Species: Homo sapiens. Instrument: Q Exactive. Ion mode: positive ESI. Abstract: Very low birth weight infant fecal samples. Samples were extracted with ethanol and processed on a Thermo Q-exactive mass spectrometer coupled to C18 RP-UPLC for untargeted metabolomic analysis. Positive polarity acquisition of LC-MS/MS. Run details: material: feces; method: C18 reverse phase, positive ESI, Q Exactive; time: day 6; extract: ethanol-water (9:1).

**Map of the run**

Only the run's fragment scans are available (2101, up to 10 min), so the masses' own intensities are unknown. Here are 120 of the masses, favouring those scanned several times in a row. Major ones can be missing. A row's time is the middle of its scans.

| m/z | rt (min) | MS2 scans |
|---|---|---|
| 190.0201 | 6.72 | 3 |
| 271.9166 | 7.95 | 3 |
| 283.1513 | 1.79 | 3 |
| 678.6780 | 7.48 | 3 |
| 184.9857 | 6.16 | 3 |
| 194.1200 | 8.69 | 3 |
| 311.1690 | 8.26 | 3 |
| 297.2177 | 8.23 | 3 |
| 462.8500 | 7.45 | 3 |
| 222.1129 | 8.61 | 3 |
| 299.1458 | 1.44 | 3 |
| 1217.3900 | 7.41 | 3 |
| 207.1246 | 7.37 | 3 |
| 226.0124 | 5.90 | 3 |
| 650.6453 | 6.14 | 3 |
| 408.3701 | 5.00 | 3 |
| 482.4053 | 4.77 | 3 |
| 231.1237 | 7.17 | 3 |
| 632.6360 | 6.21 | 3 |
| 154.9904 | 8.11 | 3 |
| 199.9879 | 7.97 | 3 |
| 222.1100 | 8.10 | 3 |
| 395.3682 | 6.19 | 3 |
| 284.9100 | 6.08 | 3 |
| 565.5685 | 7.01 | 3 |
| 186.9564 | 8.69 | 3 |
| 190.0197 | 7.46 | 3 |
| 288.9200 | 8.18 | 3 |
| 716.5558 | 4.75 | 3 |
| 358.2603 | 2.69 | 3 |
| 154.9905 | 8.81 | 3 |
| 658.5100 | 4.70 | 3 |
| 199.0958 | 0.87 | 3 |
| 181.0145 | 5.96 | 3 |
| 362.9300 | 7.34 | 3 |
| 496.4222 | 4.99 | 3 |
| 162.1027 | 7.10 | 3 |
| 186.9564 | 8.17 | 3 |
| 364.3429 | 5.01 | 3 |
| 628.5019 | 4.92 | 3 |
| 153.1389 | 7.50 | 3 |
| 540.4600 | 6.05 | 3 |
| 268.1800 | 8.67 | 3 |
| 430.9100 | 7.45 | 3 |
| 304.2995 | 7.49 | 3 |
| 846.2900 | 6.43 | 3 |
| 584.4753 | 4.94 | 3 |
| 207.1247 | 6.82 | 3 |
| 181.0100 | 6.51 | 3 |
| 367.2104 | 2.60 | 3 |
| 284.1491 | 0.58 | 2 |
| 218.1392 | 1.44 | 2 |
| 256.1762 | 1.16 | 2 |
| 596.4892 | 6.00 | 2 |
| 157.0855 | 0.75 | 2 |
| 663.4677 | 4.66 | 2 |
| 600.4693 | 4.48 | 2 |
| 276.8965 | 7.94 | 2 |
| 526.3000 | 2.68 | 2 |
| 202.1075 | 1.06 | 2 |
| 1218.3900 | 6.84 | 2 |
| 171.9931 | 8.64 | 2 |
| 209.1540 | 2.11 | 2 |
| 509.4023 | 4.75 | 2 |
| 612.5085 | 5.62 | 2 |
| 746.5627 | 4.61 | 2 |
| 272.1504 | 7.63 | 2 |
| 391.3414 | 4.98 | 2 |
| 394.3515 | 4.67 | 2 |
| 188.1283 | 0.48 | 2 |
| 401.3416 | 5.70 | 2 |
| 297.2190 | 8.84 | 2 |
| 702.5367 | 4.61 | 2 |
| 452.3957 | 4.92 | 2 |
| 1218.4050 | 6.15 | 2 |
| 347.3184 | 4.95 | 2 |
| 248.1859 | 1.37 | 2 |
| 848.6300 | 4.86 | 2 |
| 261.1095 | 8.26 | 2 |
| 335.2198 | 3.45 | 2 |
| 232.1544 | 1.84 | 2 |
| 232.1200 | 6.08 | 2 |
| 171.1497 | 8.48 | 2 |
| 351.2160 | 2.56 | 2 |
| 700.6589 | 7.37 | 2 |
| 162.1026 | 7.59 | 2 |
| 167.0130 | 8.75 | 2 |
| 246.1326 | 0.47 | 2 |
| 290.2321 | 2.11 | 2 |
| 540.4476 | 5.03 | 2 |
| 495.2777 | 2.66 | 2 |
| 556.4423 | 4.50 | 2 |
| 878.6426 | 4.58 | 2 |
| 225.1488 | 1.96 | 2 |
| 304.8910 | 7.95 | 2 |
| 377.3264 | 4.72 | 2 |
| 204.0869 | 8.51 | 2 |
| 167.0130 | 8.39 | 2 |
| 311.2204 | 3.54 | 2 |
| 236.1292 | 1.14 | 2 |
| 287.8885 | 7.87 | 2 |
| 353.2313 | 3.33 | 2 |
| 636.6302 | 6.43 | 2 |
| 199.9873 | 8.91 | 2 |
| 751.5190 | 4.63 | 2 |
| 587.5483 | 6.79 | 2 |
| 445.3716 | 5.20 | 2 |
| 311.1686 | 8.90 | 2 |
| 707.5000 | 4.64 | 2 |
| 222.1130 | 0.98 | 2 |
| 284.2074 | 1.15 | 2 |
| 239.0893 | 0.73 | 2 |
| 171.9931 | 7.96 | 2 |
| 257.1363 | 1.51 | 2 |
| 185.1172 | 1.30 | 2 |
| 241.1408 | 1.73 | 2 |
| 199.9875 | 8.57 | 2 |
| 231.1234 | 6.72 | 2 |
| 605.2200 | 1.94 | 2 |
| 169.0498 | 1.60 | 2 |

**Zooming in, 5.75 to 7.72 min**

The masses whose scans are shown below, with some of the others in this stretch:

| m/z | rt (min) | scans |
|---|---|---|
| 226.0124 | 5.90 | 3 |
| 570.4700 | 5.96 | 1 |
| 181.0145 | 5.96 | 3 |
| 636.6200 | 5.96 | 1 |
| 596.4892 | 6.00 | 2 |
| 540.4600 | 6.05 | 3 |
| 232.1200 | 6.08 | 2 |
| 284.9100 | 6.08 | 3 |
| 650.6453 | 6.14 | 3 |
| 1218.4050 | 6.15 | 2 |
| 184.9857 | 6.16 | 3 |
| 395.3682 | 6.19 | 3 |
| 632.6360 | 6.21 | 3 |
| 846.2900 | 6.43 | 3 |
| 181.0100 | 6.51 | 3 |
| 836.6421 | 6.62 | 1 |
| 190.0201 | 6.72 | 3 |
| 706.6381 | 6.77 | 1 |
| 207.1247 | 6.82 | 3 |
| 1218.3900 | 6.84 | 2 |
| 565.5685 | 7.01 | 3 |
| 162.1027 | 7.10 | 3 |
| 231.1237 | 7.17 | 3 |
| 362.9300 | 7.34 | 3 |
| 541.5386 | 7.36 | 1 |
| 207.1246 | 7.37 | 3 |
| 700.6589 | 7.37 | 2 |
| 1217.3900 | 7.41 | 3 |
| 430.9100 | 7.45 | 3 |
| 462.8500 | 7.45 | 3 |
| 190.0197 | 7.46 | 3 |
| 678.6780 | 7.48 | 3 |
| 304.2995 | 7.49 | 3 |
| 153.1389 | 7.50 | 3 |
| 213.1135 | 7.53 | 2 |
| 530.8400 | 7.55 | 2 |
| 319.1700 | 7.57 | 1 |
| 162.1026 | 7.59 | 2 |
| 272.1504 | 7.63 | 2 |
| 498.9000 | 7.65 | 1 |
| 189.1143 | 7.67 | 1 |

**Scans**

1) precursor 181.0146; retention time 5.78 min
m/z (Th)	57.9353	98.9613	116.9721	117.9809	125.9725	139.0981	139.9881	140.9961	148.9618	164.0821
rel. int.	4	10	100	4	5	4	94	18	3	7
Reads as inorganic or metal-containing ion. Confidence 0.80.

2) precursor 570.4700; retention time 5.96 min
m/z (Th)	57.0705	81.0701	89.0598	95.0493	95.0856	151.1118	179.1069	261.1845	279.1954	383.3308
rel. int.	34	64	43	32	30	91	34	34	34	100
Ion formula probably C33H64NO6+. A better scan would help confirm this. Confidence 0.79.
Assigned peaks:
57.0705 C4H9+
81.0701 C6H9+
95.0493 C6H7O+
95.0856 C7H11+
151.1118 C10H15O+
179.1069 C11H15O2+
261.1845 C17H25O2+
279.1954 C17H27O3+

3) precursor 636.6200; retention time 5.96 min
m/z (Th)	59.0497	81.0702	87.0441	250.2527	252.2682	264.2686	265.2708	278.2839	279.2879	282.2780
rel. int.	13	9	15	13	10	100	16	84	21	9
Fragments with one fitting formula: 87.0441 C4H7O2+, 81.0702 C6H9+, 59.0497 C3H7O+. No formula scored well. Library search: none.

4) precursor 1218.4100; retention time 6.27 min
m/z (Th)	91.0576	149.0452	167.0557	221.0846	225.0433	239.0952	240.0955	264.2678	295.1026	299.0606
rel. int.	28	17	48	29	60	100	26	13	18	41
Reads as siloxane background ion. Confidence 0.95.

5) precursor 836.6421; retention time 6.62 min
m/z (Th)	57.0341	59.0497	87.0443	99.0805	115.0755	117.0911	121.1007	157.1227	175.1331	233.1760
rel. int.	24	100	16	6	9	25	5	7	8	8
Fragments with one fitting formula: 157.1227 C9H17O2+, 121.1007 C9H13+, 87.0443 C4H7O2+, 59.0497 C3H7O+, 57.0341 C3H5O+. No formula scored well. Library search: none.

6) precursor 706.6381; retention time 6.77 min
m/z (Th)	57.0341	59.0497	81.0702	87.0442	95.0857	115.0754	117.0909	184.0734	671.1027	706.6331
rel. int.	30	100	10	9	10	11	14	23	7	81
Fragments with one fitting formula: 95.0857 C7H11+, 87.0442 C4H7O2+, 81.0702 C6H9+, 59.0497 C3H7O+, 57.0341 C3H5O+. Ranked ion formulas (unconfirmed): C44H84NO5+ 0.32. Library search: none.

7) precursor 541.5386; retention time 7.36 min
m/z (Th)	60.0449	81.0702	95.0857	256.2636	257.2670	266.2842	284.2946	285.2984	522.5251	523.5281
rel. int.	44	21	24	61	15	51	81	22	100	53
Neutral losses: H2O to 523.5281. Fragments with one fitting formula: 95.0857 C7H11+, 81.0702 C6H9+, 60.0449 C2H6NO+. No formula scored well. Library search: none.

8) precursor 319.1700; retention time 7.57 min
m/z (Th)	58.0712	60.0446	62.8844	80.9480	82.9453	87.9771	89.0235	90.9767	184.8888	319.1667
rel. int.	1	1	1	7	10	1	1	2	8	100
Fragments with one fitting formula: 89.0235 C3H5O3+, 60.0446 C2H6NO+. No formula scored well. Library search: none.

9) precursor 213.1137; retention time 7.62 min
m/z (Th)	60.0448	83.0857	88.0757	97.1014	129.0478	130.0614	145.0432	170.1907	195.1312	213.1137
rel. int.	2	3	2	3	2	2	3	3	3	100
Ion formula probably C12H13N4+. This ion alone may not settle the call.

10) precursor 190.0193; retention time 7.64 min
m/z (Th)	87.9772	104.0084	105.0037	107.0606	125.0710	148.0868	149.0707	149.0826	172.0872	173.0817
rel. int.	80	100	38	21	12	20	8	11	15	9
No formula scored well. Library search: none.

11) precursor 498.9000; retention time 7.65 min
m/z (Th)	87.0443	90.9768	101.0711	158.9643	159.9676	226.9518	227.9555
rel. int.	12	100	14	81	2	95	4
Reads as salt cluster ion. Confidence 0.96.

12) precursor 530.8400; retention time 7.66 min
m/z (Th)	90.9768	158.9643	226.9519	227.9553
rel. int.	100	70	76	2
Likely salt cluster ion: C5H9O12Cl2Na7K+. Confidence 0.85.

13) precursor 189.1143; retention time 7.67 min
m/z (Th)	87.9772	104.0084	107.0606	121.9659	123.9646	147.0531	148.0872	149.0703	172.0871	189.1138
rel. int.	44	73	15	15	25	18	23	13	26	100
The ion is C10H13N4+. A better scan would help confirm this.

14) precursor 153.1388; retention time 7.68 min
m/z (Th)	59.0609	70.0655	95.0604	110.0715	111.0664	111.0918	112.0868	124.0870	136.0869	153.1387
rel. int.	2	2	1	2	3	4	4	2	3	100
The ion is C9H17N2+.

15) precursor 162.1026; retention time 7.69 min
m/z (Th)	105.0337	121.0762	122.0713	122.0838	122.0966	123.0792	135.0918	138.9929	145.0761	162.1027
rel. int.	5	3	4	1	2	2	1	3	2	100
The ion is C9H12N3+. Confidence 0.96.
Assigned peaks:
121.0762 C7H9N2+ loss of C2H3N
122.0713 C6H8N3+ loss of C3H4
122.0838 C7H10N2+•
122.0966 C8H12N+ loss of CN2
123.0792 C6H9N3+•
135.0918 C8H11N2+ loss of HCN
145.0761 C9H9N2+ loss of NH3
162.1027 C9H12N3+ precursor

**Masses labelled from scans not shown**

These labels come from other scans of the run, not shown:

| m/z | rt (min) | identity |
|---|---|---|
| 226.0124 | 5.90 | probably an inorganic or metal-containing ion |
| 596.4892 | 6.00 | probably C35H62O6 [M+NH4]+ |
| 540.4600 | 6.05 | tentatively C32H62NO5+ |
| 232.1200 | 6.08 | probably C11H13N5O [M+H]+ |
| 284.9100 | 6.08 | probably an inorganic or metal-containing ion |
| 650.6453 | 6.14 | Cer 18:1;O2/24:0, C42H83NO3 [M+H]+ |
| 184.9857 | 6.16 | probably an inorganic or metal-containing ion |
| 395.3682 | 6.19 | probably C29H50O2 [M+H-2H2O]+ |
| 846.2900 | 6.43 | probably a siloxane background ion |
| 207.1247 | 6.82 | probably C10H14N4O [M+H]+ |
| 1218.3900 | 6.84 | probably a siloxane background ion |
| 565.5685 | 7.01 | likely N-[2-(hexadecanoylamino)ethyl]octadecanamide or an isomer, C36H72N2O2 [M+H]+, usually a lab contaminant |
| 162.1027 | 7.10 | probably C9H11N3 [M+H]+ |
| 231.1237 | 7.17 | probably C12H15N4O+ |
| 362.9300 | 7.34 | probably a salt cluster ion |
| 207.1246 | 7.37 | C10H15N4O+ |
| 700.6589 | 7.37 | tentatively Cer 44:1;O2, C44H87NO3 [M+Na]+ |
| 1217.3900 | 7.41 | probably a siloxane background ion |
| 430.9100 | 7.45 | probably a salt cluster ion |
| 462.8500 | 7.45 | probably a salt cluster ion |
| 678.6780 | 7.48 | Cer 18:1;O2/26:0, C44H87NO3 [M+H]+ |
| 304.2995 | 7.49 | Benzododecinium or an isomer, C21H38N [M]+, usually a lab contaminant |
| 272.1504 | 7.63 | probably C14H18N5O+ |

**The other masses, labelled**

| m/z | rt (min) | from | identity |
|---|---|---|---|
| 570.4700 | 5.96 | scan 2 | tentatively C33H64NO6+ |
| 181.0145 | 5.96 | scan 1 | probably an inorganic or metal-containing ion |
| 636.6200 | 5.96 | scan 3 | unknown |
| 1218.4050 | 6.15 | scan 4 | probably a siloxane background ion |
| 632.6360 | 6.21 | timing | probably [M+H-H2O]+ of the molecule that gives 650.6453 (Cer 18:1;O2/24:0) |
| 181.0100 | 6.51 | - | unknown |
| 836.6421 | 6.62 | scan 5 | unknown |
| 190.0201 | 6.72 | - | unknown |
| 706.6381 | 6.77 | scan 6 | unknown |
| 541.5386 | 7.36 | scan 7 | unknown |
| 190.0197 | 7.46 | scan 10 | unknown |
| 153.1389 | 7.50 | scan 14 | probably C9H17N2+ |
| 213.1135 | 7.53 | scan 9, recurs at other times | tentatively C12H13N4+ (perhaps background, or a peak's tail) |
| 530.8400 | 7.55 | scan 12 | probably a salt cluster ion |
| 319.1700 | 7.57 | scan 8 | unknown |
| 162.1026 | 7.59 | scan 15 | C9H12N3+ |
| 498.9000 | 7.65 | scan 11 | probably a salt cluster ion |
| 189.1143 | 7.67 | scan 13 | probably C10H13N4+ |

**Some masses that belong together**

- At 6.14 min, 2 masses probably come from one molecule, Cer 18:1;O2/24:0 (C42H83NO3): 650.6453 [M+H]+ and 632.6360 [M+H-H2O]+.